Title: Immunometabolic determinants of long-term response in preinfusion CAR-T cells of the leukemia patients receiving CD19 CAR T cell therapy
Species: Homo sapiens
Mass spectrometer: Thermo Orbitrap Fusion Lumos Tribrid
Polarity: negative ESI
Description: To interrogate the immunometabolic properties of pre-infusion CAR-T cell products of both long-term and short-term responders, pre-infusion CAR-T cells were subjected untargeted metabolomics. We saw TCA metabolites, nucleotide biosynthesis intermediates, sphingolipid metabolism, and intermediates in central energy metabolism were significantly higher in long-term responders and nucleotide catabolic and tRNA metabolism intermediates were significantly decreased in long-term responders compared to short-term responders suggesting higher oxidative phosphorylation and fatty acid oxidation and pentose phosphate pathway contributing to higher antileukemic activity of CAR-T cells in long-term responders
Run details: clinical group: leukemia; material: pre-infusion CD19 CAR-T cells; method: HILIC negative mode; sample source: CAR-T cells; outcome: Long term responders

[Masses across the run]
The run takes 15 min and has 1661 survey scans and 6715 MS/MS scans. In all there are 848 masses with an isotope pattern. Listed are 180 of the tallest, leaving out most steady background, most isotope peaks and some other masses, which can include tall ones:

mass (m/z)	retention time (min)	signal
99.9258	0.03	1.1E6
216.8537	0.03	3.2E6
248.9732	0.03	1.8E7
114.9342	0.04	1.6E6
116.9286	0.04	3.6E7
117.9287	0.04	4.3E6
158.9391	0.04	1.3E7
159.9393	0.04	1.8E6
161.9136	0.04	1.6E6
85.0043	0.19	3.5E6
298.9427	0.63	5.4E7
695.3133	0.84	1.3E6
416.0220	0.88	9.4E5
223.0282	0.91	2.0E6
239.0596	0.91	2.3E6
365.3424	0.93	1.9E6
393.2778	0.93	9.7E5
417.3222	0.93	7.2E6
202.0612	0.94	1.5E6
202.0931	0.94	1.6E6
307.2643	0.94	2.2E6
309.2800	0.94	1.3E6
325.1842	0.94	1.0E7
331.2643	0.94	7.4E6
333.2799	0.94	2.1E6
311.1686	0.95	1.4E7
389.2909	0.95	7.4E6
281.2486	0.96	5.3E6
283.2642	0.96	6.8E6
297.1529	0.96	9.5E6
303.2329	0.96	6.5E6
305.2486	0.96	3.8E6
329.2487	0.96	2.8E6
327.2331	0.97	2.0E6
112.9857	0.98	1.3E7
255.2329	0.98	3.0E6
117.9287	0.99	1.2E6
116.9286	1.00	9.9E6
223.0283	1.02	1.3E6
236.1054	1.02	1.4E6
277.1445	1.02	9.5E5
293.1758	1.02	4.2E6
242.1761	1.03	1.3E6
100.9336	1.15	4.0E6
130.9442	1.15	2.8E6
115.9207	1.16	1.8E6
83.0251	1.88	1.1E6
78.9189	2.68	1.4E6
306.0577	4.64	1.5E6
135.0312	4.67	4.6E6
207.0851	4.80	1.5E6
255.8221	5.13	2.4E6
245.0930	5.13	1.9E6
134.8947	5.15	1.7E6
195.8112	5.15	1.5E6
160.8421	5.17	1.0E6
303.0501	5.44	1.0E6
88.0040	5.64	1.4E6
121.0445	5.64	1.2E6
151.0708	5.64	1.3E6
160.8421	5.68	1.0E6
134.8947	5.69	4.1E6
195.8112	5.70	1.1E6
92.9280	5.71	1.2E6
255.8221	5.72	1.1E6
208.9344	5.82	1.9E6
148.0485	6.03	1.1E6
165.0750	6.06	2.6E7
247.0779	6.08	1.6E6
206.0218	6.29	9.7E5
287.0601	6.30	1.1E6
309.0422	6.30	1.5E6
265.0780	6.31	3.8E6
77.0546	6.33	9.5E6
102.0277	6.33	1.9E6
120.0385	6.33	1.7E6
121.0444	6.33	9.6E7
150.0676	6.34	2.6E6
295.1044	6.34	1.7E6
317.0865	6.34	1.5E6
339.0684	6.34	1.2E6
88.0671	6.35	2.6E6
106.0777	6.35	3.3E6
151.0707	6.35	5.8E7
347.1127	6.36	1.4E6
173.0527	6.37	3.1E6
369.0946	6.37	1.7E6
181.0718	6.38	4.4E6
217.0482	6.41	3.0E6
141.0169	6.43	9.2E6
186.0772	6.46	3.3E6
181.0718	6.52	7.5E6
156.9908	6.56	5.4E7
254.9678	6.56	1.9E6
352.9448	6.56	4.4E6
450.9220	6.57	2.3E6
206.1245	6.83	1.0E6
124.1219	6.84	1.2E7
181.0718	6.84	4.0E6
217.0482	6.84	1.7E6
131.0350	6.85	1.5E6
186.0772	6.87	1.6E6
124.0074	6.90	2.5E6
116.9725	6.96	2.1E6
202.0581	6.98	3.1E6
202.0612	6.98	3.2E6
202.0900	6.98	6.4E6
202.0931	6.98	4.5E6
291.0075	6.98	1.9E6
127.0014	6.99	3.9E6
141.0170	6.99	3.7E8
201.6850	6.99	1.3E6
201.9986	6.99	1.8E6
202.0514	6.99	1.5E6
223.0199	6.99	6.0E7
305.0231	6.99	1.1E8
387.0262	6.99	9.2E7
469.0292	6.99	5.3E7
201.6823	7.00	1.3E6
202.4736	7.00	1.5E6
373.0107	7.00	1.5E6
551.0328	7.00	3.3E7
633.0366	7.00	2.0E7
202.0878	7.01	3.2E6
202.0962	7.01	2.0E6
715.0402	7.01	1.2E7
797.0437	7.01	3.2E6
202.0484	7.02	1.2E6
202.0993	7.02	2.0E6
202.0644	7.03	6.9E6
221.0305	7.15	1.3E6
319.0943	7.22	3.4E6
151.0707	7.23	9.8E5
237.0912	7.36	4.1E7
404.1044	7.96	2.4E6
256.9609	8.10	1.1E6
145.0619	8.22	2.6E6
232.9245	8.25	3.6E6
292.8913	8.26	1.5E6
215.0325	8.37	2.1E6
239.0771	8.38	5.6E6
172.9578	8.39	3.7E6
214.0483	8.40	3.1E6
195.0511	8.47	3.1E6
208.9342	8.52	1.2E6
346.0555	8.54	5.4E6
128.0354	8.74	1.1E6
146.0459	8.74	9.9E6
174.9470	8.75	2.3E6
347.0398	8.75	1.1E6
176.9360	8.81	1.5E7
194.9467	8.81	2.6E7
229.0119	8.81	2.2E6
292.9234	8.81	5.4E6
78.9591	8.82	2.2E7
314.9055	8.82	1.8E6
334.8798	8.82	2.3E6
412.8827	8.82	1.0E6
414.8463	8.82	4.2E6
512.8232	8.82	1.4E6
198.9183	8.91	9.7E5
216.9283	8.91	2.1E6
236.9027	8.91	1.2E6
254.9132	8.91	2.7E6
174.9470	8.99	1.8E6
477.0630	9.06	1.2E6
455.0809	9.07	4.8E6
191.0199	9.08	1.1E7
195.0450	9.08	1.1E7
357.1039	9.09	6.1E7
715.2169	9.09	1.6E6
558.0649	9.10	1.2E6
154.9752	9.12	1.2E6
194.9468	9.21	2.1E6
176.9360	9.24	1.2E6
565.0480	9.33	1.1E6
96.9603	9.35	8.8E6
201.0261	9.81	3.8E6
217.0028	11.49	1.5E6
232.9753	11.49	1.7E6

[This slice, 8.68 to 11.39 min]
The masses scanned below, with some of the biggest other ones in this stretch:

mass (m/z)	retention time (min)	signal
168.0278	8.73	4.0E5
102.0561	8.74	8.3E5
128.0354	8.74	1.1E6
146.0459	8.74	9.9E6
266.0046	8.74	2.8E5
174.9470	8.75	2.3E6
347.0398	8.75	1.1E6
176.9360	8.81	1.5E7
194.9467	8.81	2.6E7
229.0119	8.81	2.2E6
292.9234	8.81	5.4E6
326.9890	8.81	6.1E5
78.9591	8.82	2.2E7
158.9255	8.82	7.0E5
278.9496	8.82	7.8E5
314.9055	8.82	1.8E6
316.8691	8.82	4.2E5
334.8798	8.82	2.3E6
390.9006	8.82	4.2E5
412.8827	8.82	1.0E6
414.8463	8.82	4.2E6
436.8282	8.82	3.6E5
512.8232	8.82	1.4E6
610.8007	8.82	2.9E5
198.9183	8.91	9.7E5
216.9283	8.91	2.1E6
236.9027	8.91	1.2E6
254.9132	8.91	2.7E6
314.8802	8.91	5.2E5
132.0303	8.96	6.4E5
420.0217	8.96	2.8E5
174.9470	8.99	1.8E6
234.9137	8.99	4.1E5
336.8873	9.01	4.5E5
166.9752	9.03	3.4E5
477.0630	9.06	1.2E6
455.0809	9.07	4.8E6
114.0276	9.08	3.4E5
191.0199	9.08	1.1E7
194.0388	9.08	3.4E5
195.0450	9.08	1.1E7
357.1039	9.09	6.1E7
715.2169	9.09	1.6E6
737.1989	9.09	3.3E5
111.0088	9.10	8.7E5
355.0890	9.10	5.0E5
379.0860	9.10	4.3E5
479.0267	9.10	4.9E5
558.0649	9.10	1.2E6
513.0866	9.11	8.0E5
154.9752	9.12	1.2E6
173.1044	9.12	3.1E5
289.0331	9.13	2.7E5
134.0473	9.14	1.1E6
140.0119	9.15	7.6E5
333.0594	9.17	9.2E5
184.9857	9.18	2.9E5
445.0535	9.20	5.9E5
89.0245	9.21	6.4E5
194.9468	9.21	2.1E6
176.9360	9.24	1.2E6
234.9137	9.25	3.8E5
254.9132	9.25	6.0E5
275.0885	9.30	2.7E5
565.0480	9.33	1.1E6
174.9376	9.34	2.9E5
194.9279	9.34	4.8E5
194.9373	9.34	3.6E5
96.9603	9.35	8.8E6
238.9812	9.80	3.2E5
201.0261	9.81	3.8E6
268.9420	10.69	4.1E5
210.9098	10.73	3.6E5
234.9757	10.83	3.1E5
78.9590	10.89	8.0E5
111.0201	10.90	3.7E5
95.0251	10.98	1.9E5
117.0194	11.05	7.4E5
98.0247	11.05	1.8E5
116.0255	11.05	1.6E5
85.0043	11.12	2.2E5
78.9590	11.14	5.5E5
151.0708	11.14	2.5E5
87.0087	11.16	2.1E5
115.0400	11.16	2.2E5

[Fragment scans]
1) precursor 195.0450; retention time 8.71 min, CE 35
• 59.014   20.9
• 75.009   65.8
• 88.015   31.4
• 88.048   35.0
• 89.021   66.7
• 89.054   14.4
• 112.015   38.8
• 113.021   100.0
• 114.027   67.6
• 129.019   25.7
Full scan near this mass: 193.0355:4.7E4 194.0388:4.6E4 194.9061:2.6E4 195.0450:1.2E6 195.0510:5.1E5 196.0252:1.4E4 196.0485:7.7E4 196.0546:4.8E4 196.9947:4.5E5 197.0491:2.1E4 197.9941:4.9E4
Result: Ion formula probably C5H11N2O4S-. The call may need more than this one scan. Some main peaks are unassigned, so the spectrum may be mixed.

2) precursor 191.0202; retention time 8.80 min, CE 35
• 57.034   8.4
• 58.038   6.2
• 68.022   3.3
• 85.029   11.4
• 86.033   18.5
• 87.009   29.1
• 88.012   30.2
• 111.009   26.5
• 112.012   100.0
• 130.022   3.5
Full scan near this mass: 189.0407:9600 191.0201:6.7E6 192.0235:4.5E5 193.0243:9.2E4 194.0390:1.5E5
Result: The ion is C6H7O7-. Some main peaks are unassigned, so the spectrum may be mixed.

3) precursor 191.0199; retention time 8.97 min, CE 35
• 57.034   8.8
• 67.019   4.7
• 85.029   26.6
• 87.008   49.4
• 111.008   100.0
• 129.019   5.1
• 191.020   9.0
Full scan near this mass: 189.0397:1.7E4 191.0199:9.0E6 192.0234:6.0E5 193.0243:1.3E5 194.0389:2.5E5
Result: Citric acid, C6H8O7, [M-H]-, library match (level 2). SMILES O=C(O)CC(O)(CC(=O)O)C(=O)O.
Peak assignments: 191.020 precursor; 129.019 C5H5O4- (loss of CH2O3); 111.008 C5H3O3- (loss of CH4O4); 87.008 C3H3O3-; 85.029 C4H5O2-; 67.019 C4H3O-; 57.034 C3H5O-

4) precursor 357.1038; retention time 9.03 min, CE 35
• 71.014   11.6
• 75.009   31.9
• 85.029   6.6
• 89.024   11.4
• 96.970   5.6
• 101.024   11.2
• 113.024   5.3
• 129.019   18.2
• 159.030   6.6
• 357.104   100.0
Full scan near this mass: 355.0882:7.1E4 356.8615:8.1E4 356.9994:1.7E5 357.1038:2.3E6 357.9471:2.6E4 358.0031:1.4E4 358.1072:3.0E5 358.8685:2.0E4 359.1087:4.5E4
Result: C12H22O12, seen as [M-H]-. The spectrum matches Lactobionic acid, O=C(O)C(O)C(O)C(OC1OC(CO)C(O)C(O)C1O)C(O)CO (MSI level 2). No standard was run, so an isomer is possible.
Peak assignments: 357.104 precursor; 159.030 C6H7O5-; 129.019 C5H5O4-; 113.024 C5H5O3-; 101.024 C4H5O3-; 89.024 C3H5O3-; 85.029 C4H5O2-; 75.009 C2H3O3-; 71.014 C3H3O2-

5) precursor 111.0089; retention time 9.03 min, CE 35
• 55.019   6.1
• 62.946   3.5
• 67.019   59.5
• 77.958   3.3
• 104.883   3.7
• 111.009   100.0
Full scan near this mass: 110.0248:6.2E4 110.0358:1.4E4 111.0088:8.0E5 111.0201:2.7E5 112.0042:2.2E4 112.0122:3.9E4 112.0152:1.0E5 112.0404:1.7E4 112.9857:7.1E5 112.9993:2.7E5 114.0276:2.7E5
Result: Elutes with scan 3, whose fragments include this mass, so it may be a piece broken off in the ion source. From this scan alone: The ion is C5H3O3-. May be an in-source fragment.
Peak assignments: 111.009 precursor; 67.019 C4H3O- (loss of CO2); 55.019 C3H3O- (loss of C2O2)

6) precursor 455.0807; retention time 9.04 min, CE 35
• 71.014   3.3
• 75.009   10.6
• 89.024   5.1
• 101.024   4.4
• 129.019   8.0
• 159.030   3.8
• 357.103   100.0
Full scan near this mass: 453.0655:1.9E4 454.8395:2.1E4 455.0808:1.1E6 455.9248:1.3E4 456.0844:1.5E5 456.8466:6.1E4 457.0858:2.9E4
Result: Ion formula probably C12H24O16P-.
Peak assignments: 357.103 C12H21O12- (loss of H3PO4); 129.019 C5H5O4-; 101.024 C4H5O3-; 89.024 C3H5O3-; 75.009 C2H3O3-

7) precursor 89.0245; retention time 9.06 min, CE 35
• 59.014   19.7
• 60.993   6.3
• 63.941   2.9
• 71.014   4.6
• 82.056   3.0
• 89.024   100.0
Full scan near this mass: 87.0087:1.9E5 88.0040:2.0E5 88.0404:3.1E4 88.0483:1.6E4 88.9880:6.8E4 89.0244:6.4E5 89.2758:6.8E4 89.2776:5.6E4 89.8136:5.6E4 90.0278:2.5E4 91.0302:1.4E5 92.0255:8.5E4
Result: The ion is C3H5O3-.
Peak assignments: 89.024 precursor; 71.014 C3H3O2- (loss of H2O); 60.993 CHO3- (loss of C2H4); 59.014 C2H3O2- (loss of CH2O)

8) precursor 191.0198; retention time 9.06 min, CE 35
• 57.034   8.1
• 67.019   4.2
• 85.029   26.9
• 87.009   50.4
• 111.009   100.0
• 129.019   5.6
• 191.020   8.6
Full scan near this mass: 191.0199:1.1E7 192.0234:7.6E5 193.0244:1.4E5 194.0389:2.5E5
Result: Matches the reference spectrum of Citric acid. Formula C6H8O7, ion [M-H]-, structure O=C(O)CC(O)(CC(=O)O)C(=O)O.
Peak assignments: 191.020 precursor; 129.019 C5H5O4- (loss of CH2O3); 111.009 C5H3O3- (loss of CH4O4); 87.009 C3H3O3-; 85.029 C4H5O2-; 67.019 C4H3O-; 57.034 C3H5O-

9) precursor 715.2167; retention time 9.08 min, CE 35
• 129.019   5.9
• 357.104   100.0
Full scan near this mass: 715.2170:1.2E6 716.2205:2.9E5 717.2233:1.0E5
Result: Appears at about the same time as scan 4, and together they fit one molecule, C12H22O12, as [M-H]- there and [2M-H]- here. That would make the ion C24H43O24-.
Peak assignments: 357.104 C12H21O12-; 129.019 C5H5O4-

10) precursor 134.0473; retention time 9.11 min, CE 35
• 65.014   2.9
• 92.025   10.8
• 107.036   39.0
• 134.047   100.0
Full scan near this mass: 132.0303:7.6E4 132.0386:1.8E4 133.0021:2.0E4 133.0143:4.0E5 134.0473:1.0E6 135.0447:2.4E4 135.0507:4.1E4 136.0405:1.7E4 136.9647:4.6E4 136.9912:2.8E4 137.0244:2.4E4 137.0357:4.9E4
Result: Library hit: Adenine; C5H5N5; [M-H]-; n1c[nH]c2ncnc(N)c12. Regioisomers cannot be ruled out by MS2. (Organoheterocyclic compounds / Imidazopyrimidines).
Peak assignments: 134.047 precursor; 107.036 C4H3N4- (loss of HCN); 92.025 C4H2N3- (loss of CH2N2); 65.014 C3HN2- (loss of C2H3N3)

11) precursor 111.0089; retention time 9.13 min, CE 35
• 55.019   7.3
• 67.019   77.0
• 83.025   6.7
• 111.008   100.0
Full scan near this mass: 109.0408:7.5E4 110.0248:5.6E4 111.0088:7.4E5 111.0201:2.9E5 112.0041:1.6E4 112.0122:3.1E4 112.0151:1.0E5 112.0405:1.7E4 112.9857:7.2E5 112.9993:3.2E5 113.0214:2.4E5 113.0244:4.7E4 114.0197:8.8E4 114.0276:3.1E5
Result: Appears at about the same time as scan 3, which has this ion among its fragments, so it may be a piece formed before the scan. From this scan alone: The ion is C5H3O3-. May be an in-source fragment.
Peak assignments: 111.008 precursor; 67.019 C4H3O- (loss of CO2); 55.019 C3H3O- (loss of C2O2)

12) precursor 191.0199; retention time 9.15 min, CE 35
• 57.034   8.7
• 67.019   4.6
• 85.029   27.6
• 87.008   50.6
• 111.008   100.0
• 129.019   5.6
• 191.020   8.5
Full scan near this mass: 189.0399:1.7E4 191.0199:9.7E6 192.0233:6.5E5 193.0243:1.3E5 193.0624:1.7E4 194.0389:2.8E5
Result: Putatively Citric acid (C6H8O7, [M-H]-): O=C(O)CC(O)(CC(=O)O)C(=O)O.
Peak assignments: 191.020 precursor; 129.019 C5H5O4- (loss of CH2O3); 111.008 C5H3O3- (loss of CH4O4); 87.008 C3H3O3-; 85.029 C4H5O2-; 67.019 C4H3O-; 57.034 C3H5O-

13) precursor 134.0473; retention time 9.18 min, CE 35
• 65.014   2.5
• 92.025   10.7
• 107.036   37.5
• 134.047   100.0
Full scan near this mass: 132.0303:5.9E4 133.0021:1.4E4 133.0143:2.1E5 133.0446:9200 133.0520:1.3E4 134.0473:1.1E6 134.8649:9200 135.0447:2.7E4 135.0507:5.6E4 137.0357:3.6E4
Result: [M-H]- of C5H5N5: Adenine, Nc1nc[nH]c2ncnc1-2.
Structure candidates for C5H5N5 [M-H]-, most likely first: Adenine, Nc1nc[nH]c2ncnc1-2, p=0.95; other, p=0.05
Peak assignments: 134.047 precursor; 107.036 C4H3N4- (loss of HCN); 92.025 C4H2N3- (loss of CH2N2); 65.014 C3HN2- (loss of C2H3N3)

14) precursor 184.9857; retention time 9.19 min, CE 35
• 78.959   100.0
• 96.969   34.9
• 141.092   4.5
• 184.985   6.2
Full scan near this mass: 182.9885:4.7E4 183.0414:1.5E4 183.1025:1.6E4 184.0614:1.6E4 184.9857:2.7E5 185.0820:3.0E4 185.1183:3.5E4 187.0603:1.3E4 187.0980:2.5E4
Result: The ion is C3H6O7P-. May be an in-source fragment.
Peak assignments: 184.985 precursor; 96.969 H2O4P- (loss of C3H4O3); 78.959 O3P-

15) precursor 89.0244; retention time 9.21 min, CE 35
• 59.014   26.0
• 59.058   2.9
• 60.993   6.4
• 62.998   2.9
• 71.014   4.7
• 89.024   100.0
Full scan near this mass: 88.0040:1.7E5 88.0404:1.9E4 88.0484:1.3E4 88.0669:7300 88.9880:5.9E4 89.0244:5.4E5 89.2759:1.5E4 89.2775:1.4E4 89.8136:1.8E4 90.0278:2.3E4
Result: The ion is C3H5O3-.
Peak assignments: 89.024 precursor; 71.014 C3H3O2- (loss of H2O); 60.993 CHO3- (loss of C2H4); 59.014 C2H3O2- (loss of CH2O)

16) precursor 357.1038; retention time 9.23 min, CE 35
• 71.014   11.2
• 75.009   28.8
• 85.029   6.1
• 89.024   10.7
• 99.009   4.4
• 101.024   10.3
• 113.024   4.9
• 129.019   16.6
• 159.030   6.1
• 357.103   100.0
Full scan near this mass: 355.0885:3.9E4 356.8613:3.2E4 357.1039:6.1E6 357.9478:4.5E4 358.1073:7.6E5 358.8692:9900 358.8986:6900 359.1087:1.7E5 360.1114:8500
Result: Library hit: Lactobionic acid; C12H22O12; [M-H]-; O=C(O)C(O)C(O)C(OC1OC(CO)C(O)C(O)C1O)C(O)CO. Stereochemistry is not determined.
Peak assignments: 357.103 precursor; 159.030 C6H7O5-; 129.019 C5H5O4-; 113.024 C5H5O3-; 101.024 C4H5O3-; 99.009 C4H3O3-; 89.024 C3H5O3-; 85.029 C4H5O2-; 75.009 C2H3O3-; 71.014 C3H3O2-

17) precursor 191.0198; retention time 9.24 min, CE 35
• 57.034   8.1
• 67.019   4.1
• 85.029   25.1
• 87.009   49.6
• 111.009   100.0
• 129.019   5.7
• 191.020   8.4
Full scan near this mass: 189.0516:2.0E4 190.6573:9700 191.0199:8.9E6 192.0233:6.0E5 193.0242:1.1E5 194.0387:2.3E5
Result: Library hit: Citric acid; C6H8O7; [M-H]-; OC(=O)C(O)(CC(=O)O)CC(=O)O.
Peak assignments: 191.020 precursor; 129.019 C5H5O4- (loss of CH2O3); 111.009 C5H3O3- (loss of CH4O4); 87.009 C3H3O3-; 85.029 C4H5O2-; 67.019 C4H3O-; 57.034 C3H5O-

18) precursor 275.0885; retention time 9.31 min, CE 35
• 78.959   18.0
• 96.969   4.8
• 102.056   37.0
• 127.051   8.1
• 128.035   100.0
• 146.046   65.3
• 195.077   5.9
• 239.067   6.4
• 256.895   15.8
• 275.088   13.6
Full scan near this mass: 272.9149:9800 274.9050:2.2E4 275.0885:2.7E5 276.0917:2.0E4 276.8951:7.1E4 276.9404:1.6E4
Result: The ion is C10H15N2O7-. Likely class: Carboxylic acids and derivatives.
Peak assignments: 275.088 precursor; 239.067 C10H11N2O5- (loss of 2 H2O); 195.077 C9H11N2O3- (loss of CH4O4); 146.046 C5H8NO4-; 128.035 C5H6NO3-; 127.051 C5H7N2O2-; 102.056 C4H8NO2-

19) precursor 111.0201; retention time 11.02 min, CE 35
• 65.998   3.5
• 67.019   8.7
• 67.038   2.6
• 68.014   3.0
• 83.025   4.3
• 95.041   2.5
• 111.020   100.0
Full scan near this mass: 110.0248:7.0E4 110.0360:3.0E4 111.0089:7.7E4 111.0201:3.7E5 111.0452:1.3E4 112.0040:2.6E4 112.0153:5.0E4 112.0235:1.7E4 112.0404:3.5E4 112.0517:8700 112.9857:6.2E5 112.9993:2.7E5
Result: The ion is C4H3N2O2-.

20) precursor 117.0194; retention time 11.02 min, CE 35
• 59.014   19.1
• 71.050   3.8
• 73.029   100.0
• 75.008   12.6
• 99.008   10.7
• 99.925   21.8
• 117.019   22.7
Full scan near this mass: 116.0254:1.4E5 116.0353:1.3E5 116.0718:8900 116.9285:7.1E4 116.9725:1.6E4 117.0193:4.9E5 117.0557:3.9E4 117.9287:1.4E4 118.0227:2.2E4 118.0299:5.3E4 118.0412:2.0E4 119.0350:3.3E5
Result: [M-H]- of C4H6O4; best candidate, uncertain: Succinic acid, O=C(O)CCC(=O)O.
Structure candidates for C4H6O4 [M-H]-, most likely first: Succinic acid, O=C(O)CCC(=O)O, p=0.63; other, p=0.37
Peak assignments: 117.019 precursor; 99.008 C4H3O3- (loss of H2O); 75.008 C2H3O3- (loss of C2H2O); 73.029 C3H5O2- (loss of CO2); 59.014 C2H3O2- (loss of C2H2O2)

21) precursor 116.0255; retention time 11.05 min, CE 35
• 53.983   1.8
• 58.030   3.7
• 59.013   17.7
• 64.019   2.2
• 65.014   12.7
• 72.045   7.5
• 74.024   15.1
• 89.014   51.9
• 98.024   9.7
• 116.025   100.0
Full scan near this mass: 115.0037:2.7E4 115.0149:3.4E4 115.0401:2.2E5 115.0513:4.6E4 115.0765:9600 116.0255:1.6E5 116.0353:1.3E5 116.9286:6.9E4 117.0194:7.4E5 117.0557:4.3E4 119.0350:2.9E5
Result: C6H2N3-; most likely C6H3N3 as [M-H]-. No structure assigned.

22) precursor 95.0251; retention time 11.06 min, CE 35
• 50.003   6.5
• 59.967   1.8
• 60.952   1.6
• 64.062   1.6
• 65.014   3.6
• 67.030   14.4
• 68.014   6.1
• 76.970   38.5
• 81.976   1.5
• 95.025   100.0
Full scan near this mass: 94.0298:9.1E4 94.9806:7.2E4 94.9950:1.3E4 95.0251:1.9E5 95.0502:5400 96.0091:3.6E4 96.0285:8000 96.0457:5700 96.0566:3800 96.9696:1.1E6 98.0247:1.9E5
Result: C4H3N2O-; most likely C4H4N2O as [M-H]-. No structure assigned.

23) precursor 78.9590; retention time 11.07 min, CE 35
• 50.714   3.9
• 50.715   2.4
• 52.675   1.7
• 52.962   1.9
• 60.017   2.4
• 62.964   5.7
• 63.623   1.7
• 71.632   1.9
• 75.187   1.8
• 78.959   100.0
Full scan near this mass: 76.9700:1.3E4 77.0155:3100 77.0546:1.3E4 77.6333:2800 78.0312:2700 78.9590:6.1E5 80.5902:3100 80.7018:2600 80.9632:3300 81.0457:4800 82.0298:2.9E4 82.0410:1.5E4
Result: Ion formula probably CClO2-. A better scan would help confirm this.

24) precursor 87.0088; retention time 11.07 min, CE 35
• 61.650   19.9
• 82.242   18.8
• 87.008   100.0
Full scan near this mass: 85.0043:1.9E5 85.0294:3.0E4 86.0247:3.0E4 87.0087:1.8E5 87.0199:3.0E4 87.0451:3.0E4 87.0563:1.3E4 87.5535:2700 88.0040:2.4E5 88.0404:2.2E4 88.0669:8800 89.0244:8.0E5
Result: The ion is C3H3O3-. A better scan would help confirm this.

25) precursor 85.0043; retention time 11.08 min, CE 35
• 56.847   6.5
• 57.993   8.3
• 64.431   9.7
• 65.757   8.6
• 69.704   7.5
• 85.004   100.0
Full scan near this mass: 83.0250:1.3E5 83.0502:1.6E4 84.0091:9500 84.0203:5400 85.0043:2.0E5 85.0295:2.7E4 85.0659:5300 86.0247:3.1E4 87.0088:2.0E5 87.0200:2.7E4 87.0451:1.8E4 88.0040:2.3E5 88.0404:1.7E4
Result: Ion formula probably C2HN2O2-. A better scan would help confirm this.

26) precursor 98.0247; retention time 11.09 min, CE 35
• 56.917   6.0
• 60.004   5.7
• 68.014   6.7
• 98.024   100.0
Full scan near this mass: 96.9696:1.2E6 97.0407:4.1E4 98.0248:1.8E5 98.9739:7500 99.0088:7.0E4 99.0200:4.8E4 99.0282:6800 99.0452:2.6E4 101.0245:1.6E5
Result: The ion is C4H4NO2-.

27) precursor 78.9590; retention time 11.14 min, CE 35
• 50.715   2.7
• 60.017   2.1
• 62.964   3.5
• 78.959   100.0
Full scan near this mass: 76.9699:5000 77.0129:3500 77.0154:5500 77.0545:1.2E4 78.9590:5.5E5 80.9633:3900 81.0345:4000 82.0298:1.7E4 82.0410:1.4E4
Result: Ion formula probably CClO2-. A better scan would help confirm this.

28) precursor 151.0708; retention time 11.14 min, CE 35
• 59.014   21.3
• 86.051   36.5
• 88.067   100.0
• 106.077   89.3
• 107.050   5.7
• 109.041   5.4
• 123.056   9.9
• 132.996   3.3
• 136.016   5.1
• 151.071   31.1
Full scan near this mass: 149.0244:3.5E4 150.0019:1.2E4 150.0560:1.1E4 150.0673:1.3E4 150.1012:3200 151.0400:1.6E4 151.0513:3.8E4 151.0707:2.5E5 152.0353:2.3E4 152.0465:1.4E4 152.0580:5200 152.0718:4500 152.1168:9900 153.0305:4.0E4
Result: Small ions: 59.014 C2H3O2-.

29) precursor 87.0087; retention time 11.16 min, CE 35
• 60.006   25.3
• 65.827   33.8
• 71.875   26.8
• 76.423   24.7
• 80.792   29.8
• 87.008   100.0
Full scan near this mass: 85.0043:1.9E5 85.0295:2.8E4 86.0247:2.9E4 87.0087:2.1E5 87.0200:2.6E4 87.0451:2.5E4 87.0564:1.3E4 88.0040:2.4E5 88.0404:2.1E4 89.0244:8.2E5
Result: The ion is C3H3O3-. A better scan would help confirm this.

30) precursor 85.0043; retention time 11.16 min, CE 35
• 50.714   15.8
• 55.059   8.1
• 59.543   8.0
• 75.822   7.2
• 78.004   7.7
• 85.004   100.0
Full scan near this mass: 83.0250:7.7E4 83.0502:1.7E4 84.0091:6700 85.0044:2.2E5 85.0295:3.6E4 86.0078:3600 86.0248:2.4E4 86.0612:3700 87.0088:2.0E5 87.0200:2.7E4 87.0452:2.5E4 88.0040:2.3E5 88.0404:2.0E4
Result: The ion is C2HN2O2-. A better scan would help confirm this.

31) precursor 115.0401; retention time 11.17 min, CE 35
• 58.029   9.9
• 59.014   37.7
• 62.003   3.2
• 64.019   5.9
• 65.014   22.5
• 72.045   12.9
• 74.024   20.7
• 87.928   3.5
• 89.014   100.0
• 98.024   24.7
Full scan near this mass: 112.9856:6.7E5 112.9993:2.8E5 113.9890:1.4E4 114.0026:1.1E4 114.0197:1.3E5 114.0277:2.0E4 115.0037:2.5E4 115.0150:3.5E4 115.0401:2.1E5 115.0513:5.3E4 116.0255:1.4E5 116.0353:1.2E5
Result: Ion formula probably C5H7O3-. Some main peaks are unassigned, so the spectrum may be mixed.

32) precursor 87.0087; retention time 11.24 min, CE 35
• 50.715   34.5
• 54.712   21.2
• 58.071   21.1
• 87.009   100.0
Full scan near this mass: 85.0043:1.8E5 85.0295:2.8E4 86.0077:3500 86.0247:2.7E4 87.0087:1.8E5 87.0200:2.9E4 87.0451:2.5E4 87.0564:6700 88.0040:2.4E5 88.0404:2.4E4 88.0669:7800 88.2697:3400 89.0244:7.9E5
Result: The ion is C3H3O3-. A better scan would help confirm this.

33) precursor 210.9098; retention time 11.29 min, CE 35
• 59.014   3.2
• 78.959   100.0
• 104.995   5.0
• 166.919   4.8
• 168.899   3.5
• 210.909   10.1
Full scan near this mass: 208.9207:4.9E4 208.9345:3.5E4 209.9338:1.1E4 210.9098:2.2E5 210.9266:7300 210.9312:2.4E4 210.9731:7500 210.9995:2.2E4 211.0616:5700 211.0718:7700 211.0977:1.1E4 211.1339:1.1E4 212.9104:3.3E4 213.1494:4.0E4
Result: Likely inorganic or metal-containing ion.

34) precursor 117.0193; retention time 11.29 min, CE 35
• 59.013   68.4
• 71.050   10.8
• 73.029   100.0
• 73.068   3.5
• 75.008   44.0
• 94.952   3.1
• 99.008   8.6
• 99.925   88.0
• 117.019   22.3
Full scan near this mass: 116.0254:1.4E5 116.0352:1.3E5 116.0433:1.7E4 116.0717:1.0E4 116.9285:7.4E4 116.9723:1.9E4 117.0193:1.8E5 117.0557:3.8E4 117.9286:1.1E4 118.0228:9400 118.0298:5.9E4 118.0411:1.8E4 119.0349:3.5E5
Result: [M-H]- of C4H6O4; best candidate, uncertain: Succinic acid, O=C(O)CCC(=O)O.
Structure candidates for C4H6O4 [M-H]-, most likely first: Succinic acid, O=C(O)CCC(=O)O, p=0.63; other, p=0.37
Peak assignments: 117.019 precursor; 99.008 C4H3O3- (loss of H2O); 75.008 C2H3O3- (loss of C2H2O); 73.029 C3H5O2- (loss of CO2); 59.013 C2H3O2- (loss of C2H2O2)

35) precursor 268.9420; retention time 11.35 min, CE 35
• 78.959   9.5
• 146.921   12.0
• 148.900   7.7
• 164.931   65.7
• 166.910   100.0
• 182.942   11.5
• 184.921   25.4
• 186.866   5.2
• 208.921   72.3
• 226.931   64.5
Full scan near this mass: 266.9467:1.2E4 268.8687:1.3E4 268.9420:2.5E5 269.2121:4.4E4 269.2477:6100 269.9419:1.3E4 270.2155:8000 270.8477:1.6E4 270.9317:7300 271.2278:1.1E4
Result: Likely inorganic or metal-containing ion.

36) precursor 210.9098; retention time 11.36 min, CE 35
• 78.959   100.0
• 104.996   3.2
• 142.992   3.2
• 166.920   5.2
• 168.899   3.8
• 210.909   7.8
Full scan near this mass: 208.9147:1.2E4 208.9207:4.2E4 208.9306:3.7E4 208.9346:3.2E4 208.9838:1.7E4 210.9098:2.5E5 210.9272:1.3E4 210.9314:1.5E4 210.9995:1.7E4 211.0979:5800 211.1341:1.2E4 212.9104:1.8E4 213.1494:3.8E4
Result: Likely inorganic or metal-containing ion.

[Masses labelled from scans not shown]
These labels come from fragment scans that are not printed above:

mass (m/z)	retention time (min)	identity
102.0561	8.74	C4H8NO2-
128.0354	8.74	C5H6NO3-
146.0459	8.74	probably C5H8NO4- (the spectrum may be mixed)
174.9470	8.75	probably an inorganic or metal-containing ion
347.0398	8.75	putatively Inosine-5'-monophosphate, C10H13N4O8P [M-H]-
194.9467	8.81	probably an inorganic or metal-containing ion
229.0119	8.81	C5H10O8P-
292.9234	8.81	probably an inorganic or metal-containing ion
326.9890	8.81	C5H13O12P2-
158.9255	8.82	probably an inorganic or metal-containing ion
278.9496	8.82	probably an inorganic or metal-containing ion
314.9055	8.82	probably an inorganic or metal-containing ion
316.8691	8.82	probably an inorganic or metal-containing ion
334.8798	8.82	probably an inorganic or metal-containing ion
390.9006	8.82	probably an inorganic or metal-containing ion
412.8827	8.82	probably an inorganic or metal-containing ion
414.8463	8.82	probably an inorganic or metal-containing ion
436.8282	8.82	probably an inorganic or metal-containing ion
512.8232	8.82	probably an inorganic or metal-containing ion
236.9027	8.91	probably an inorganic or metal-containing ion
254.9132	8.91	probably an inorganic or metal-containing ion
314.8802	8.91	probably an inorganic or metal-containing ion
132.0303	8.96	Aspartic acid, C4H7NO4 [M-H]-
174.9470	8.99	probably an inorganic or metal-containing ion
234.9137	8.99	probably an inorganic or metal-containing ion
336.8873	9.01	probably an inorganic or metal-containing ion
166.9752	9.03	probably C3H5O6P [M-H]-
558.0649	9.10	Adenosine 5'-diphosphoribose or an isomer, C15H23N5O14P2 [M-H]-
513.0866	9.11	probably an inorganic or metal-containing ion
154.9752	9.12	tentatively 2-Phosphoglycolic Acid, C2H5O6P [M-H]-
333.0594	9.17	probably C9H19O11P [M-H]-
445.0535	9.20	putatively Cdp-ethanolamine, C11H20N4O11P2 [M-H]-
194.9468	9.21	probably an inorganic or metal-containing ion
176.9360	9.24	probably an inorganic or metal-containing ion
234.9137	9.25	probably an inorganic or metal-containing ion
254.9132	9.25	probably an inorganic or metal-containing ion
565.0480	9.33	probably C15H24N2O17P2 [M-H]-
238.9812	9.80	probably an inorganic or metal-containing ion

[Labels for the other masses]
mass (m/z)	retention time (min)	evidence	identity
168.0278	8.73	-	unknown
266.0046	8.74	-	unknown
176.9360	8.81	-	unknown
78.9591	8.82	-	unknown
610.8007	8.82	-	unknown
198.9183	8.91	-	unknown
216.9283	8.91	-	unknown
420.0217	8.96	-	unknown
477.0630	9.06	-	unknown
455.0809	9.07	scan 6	tentatively C12H24O16P-
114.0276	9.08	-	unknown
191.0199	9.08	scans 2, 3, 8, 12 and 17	putatively Citric acid, C6H8O7 [M-H]-
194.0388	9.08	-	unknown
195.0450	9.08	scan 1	tentatively C5H11N2O4S- (the spectrum may be mixed)
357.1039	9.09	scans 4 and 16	putatively Lactobionic acid or an isomer, C12H22O12 [M-H]-
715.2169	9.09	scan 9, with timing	probably [2M-H]- of the molecule that gives 357.1039 (putatively Lactobionic acid or an isomer)
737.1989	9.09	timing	probably [2M+Na-2H]- of the molecule that gives 357.1039 (putatively Lactobionic acid or an isomer)
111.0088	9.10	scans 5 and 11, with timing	C5H3O3-, probably an in-source fragment of the molecule that gives 191.0199 (putatively Citric acid)
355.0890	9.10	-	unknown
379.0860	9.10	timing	probably [M+Na-2H]- of the molecule that gives 357.1039 (putatively Lactobionic acid or an isomer)
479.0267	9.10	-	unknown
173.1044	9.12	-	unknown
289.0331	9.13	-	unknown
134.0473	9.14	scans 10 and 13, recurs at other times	putatively Adenine, C5H5N5 [M-H]- (perhaps background, or a peak's tail)
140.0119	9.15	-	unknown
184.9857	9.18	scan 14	C3H6O7P-
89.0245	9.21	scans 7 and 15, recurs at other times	C3H5O3- (perhaps background, or a peak's tail)
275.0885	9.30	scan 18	C10H15N2O7-
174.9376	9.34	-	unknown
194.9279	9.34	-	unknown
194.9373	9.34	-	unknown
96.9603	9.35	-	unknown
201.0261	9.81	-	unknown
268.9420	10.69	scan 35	probably an inorganic or metal-containing ion
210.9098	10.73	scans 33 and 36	probably an inorganic or metal-containing ion
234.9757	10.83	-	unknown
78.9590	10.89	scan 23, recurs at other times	tentatively CClO2- (perhaps background, or a peak's tail)
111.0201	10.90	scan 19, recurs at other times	probably C4H3N2O2- (perhaps background, or a peak's tail)
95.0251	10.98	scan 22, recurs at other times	probably C4H4N2O [M-H]- (perhaps background, or a peak's tail)
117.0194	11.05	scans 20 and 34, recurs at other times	tentatively Succinic acid, C4H6O4 [M-H]- (perhaps background, or a peak's tail)
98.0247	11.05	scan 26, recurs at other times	probably C4H4NO2- (perhaps background, or a peak's tail)
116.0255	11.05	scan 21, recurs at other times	probably C6H3N3 [M-H]- (perhaps background, or a peak's tail)
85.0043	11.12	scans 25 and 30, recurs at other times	tentatively C2HN2O2- (perhaps background, or a peak's tail)
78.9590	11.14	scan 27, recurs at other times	tentatively CClO2- (perhaps background, or a peak's tail)
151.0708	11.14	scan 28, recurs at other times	unknown (perhaps background, or a peak's tail)
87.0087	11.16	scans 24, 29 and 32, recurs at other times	probably C3H3O3- (perhaps background, or a peak's tail)
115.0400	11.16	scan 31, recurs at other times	tentatively C5H7O3- (the spectrum may be mixed) (perhaps background, or a peak's tail)

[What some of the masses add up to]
- At 9.08 min, 2 masses probably come from one molecule, putatively Citric acid (C6H8O7): 191.0199 [M-H]- and 111.0088 fragment.
- At 9.09 min, 4 masses probably come from one molecule, putatively Lactobionic acid or an isomer (C12H22O12): 357.1039 [M-H]-, 379.0860 [M+Na-2H]-, 715.2169 [2M-H]- and 737.1989 [2M+Na-2H]-.